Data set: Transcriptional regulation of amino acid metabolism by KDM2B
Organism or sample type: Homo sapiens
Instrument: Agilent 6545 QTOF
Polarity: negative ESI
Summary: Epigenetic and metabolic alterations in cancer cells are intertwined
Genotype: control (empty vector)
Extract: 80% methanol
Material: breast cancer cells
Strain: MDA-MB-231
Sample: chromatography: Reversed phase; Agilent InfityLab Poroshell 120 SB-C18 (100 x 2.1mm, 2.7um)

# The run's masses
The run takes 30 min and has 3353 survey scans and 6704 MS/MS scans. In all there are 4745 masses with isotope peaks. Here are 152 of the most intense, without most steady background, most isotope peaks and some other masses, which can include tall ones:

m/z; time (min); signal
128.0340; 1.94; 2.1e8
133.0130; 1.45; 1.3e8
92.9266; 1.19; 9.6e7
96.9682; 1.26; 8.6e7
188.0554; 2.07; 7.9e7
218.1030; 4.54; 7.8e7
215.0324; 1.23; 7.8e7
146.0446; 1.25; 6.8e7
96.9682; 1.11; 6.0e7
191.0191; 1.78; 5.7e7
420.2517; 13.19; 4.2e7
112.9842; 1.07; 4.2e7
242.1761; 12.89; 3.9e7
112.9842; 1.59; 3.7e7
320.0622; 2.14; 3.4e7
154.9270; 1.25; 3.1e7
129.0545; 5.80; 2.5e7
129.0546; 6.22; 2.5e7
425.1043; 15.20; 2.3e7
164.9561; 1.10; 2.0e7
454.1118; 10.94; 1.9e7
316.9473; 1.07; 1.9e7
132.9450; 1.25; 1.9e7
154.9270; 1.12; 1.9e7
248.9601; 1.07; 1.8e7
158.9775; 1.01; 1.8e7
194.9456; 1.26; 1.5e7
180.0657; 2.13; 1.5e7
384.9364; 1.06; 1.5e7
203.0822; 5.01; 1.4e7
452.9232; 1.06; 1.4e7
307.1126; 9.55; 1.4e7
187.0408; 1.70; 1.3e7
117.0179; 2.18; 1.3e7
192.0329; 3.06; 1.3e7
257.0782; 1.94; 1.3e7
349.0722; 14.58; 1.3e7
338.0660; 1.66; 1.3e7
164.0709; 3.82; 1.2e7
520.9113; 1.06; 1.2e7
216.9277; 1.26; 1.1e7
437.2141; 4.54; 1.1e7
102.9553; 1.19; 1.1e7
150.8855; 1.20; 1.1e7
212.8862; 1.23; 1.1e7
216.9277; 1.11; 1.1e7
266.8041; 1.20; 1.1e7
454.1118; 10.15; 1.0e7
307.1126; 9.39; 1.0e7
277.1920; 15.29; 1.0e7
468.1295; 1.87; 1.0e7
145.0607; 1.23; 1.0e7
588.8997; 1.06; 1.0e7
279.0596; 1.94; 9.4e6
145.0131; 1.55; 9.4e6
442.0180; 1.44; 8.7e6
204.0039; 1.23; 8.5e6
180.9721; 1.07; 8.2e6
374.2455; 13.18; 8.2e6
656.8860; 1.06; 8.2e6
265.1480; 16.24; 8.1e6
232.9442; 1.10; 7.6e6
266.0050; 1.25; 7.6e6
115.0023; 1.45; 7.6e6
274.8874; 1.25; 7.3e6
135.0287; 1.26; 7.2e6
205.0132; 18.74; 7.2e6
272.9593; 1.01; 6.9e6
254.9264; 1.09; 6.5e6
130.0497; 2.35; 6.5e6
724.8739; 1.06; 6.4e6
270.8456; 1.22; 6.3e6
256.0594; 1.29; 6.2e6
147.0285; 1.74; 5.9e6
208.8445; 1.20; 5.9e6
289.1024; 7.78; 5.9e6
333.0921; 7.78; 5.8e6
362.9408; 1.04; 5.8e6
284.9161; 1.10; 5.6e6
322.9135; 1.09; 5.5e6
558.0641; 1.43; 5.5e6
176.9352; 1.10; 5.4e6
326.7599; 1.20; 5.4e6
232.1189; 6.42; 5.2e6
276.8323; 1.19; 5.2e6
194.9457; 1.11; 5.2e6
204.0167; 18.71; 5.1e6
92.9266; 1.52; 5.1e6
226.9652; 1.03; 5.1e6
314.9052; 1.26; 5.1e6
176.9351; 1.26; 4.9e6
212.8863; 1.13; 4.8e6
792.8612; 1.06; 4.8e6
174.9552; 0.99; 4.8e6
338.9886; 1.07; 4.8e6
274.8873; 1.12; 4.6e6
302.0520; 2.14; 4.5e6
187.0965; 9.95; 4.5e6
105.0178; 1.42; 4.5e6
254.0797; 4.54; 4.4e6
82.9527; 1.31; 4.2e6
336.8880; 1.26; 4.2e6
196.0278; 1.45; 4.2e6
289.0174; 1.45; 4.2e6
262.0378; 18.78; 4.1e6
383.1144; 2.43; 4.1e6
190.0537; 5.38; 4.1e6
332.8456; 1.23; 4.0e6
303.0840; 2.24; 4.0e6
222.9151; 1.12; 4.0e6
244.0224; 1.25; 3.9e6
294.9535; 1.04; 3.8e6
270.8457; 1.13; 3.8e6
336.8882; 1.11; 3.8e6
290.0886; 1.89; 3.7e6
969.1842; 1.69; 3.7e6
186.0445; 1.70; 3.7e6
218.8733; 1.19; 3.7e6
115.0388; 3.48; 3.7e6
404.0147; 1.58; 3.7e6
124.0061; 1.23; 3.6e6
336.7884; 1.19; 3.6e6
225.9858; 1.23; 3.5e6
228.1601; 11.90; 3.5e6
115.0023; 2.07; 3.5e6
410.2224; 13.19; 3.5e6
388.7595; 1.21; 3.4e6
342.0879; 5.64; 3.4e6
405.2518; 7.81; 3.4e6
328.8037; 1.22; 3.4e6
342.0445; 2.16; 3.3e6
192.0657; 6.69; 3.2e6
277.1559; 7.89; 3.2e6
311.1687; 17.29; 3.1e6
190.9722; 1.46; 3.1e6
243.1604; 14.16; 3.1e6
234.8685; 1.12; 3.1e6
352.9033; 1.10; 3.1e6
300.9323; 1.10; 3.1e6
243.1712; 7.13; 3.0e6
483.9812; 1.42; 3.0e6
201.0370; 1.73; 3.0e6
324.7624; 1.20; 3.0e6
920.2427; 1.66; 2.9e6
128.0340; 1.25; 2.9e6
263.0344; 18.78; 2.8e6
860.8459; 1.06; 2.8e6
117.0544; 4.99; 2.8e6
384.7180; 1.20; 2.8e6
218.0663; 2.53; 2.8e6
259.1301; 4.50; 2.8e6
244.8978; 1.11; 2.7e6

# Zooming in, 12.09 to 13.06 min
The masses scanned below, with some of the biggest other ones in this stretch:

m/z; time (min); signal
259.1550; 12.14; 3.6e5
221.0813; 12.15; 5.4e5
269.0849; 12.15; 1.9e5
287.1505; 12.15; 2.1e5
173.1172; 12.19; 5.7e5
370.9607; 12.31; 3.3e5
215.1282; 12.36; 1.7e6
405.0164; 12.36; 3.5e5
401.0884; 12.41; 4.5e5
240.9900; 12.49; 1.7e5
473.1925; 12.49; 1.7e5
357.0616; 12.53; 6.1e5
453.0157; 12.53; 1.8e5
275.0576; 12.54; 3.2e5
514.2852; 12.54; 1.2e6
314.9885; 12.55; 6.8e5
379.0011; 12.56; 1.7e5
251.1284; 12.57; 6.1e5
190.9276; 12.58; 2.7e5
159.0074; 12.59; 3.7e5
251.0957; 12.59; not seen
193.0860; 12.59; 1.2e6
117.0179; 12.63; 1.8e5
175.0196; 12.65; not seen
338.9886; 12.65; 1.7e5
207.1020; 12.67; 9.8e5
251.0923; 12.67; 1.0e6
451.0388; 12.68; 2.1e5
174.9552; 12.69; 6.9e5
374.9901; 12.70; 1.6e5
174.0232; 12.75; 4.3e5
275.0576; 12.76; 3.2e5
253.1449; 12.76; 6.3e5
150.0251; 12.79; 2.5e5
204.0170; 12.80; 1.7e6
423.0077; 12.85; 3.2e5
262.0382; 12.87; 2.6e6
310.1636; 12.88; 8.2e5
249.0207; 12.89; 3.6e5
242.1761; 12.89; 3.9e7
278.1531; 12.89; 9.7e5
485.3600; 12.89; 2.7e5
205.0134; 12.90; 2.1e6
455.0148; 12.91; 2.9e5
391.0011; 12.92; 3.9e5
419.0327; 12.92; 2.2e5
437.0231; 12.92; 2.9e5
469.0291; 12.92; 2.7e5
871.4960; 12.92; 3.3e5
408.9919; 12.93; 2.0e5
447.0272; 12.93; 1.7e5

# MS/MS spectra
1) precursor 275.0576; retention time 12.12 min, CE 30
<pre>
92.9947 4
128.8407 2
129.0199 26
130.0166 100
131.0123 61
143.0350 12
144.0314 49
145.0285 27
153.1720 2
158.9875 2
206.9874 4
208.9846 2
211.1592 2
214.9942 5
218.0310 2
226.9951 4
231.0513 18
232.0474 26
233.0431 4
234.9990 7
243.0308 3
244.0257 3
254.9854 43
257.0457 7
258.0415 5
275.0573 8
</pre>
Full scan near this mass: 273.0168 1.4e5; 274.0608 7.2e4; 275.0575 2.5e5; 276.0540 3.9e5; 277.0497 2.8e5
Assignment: Reads as nickel adduct ion (NiC12H15N3O-). Confidence 0.51.

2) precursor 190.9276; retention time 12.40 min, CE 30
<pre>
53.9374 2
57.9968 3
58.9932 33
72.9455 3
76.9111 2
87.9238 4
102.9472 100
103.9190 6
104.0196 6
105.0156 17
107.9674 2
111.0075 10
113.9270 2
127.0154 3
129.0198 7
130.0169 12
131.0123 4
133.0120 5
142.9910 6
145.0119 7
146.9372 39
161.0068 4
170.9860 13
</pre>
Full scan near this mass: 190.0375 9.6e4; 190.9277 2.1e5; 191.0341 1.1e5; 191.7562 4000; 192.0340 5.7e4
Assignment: Reads as inorganic or metal-containing ion. Confidence 0.80.

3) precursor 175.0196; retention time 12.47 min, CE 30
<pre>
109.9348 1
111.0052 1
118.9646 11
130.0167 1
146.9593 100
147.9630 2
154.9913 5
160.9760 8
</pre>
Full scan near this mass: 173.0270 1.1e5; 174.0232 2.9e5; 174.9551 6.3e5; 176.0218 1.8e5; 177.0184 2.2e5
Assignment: Reads as inorganic or metal-containing ion. Confidence 0.80.

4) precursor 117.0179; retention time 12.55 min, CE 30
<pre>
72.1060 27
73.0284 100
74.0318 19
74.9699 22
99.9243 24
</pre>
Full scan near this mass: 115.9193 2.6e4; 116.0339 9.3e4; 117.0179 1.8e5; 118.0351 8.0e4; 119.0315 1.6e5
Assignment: Reads as inorganic or metal-containing ion. This scan alone may not settle the call. Confidence 0.78.

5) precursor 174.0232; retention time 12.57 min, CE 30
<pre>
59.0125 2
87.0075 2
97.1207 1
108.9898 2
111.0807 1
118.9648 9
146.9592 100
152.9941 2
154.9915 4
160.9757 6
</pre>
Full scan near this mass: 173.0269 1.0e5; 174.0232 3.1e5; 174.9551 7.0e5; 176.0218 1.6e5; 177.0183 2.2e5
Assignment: Reads as inorganic or metal-containing ion. Confidence 0.80.

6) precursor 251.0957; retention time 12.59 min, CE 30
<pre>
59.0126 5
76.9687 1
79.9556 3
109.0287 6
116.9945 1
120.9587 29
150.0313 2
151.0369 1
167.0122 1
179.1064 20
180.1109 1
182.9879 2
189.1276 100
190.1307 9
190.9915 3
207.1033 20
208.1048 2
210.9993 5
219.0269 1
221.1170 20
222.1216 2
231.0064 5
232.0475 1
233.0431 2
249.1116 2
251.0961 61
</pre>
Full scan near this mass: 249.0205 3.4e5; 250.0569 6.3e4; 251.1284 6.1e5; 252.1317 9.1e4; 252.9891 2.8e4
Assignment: Mass differences fit CO2 to 207.1033. Formula: undetermined. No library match.

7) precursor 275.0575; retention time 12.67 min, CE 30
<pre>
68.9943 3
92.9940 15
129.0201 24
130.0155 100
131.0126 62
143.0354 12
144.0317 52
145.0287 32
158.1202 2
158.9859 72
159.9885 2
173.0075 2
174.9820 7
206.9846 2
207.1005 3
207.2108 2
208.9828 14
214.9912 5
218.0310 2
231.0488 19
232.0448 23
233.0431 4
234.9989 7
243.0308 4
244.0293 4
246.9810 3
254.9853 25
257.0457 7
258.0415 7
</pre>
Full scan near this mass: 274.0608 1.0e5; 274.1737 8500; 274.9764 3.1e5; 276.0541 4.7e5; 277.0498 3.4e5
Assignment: Reads as nickel adduct ion (NiC12H15N3O-). Confidence 0.51.

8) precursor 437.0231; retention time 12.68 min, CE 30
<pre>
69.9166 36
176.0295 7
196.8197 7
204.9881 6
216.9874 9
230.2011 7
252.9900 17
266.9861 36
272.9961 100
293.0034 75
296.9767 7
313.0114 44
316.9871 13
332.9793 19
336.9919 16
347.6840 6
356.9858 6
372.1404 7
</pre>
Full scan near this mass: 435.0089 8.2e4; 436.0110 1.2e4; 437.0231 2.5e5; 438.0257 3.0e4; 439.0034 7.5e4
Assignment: Ranked ion formulas (unconfirmed): C16H13N4O7S2- 0.14. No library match.

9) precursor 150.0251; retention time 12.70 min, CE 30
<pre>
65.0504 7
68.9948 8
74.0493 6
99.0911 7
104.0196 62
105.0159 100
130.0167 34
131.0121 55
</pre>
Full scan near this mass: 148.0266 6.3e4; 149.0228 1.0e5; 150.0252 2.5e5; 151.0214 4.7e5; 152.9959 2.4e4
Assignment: Mass differences fit HF to 130.0167, CH2O2 to 104.0196. Formula: undetermined. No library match.

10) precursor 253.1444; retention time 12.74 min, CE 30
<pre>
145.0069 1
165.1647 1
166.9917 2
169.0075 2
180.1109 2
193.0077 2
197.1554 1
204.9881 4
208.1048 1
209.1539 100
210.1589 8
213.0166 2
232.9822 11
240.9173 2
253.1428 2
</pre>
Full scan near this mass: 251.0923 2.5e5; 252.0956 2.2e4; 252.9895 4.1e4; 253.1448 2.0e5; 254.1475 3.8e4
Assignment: Mass differences fit CO2 to 209.1539. Ranked ion formulas (unconfirmed): C14H21O4- 0.44. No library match.

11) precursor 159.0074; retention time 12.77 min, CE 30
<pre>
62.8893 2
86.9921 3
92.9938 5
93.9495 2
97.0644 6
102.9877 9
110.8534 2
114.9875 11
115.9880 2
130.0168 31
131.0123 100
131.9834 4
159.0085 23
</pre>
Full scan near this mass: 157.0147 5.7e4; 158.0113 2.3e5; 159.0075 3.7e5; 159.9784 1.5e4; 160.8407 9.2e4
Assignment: Ion C9H3O3-, likely [M-H]- of C9H4O3; structure open. Confidence 0.84.

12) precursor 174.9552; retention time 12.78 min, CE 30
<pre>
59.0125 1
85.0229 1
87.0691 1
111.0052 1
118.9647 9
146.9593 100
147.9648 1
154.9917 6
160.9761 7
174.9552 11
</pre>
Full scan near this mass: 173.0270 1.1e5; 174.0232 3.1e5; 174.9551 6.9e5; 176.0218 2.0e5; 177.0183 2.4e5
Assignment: Reads as calcium adduct ion (CaC3H3O6-). This scan alone may not settle the call. Confidence 0.86.

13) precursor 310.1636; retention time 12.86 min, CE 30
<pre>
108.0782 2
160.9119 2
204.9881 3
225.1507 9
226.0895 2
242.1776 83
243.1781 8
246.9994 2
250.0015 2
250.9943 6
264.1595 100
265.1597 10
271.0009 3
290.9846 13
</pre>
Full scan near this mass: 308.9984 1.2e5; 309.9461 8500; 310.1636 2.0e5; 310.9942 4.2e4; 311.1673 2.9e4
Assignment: Ion formula C14H25NNaO5-; adduct and structure open. This ion alone may not settle the call.

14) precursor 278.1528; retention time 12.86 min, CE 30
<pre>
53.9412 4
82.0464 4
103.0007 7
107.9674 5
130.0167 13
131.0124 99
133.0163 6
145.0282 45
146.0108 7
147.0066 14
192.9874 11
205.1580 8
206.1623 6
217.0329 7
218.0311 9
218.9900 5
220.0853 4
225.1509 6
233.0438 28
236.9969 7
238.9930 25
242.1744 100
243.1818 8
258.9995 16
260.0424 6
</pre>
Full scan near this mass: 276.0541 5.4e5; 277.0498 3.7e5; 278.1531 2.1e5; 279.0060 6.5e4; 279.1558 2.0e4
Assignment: Ion formula C13H25ClNO3-; adduct and structure open. This ion alone may not settle the call.

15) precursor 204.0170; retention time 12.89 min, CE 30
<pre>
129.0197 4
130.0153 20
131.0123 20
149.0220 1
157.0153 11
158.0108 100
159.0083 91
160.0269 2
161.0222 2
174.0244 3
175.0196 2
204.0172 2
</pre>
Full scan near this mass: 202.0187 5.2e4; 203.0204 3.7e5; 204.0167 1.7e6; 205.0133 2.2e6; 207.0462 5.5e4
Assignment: Mass differences fit CH2O2 to 158.0108, C2H2O3 to 130.0153. Formula: undetermined. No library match.

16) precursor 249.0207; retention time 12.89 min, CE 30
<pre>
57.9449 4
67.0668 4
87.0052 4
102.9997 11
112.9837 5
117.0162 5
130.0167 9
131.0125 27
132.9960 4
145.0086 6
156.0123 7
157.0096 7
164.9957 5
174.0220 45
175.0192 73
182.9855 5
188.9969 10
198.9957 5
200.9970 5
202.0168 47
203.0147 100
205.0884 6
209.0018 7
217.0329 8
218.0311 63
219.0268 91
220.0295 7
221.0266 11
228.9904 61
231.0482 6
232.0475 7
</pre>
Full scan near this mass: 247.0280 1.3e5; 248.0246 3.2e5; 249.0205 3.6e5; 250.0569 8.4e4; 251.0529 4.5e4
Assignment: Mass differences fit CH2O2 to 203.0147, C2H4O2 to 188.9969, C2H2O3 to 175.0192. Formula: undetermined. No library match.

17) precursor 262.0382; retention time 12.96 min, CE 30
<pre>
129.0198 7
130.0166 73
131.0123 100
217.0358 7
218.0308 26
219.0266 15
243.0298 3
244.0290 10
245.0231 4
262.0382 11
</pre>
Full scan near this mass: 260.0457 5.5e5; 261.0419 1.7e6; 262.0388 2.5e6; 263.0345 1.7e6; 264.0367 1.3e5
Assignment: Reads as metal adduct ion. Confidence 0.60.

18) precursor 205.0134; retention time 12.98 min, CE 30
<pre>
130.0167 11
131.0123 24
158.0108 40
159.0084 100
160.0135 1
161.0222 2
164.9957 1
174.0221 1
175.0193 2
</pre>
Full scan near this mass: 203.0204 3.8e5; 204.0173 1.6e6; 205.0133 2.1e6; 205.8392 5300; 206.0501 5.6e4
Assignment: Tentative composition C10H5O5-. This ion alone may not settle the call. Confidence 0.71.

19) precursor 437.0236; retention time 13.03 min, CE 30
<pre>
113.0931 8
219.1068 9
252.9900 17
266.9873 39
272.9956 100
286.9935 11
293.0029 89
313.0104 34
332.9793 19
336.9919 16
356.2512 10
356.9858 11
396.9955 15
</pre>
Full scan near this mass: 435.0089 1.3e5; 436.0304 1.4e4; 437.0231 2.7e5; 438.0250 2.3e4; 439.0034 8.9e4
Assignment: Ranked ion formulas (unconfirmed): C16H13N4O7S2- 0.11. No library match.

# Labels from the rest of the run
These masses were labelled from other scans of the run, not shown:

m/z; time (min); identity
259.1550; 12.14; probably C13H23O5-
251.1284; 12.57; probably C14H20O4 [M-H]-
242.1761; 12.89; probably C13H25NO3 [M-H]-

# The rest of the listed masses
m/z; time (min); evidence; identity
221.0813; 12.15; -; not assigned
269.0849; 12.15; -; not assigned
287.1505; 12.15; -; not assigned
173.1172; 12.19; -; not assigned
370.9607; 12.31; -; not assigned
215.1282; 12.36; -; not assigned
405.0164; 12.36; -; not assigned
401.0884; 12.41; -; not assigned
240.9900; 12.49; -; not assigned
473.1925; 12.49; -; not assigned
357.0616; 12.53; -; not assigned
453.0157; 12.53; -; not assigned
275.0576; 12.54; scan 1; probably a nickel adduct ion
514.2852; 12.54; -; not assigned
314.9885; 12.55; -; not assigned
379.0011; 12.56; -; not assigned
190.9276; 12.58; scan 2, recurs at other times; probably an inorganic or metal-containing ion (perhaps background, or a peak's tail)
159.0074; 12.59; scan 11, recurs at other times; probably C9H4O3 [M-H]- (perhaps background, or a peak's tail)
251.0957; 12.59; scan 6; not assigned
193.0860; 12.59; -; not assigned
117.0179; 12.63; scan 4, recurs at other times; probably an inorganic or metal-containing ion (perhaps background, or a peak's tail)
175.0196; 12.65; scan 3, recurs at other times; probably an inorganic or metal-containing ion (not in the survey scan, so doubtful) (perhaps background, or a peak's tail)
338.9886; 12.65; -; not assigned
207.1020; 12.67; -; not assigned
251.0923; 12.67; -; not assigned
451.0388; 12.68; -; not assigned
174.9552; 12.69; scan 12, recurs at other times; probably a calcium adduct ion (perhaps background, or a peak's tail)
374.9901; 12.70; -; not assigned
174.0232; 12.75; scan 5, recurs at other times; probably an inorganic or metal-containing ion (perhaps background, or a peak's tail)
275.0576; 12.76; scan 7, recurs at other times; probably a nickel adduct ion (perhaps background, or a peak's tail)
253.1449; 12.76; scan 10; not assigned
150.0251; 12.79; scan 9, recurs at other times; not assigned (perhaps background, or a peak's tail)
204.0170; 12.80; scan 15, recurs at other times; not assigned (perhaps background, or a peak's tail)
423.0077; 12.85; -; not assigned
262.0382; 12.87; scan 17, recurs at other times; probably a metal adduct ion (perhaps background, or a peak's tail)
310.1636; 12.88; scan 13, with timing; probably [M-H+HCOONa]- of the molecule that gives 242.1761 (C13H25NO3)
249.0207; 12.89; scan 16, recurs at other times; not assigned (perhaps background, or a peak's tail)
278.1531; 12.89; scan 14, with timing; probably [M+Cl]- of the molecule that gives 242.1761 (C13H25NO3)
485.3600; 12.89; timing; probably [2M-H]- of the molecule that gives 242.1761 (C13H25NO3)
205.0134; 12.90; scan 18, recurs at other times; tentatively C10H5O5- (perhaps background, or a peak's tail)
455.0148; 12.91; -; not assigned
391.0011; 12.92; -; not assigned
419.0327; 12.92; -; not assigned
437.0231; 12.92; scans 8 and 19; not assigned
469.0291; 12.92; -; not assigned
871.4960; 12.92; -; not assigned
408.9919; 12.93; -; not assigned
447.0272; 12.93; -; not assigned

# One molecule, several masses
- At 12.89 min, 4 masses probably come from one molecule, C13H25NO3: 242.1761 [M-H]-, 278.1531 [M+Cl]-, 310.1636 [M-H+HCOONa]- and 485.3600 [2M-H]-.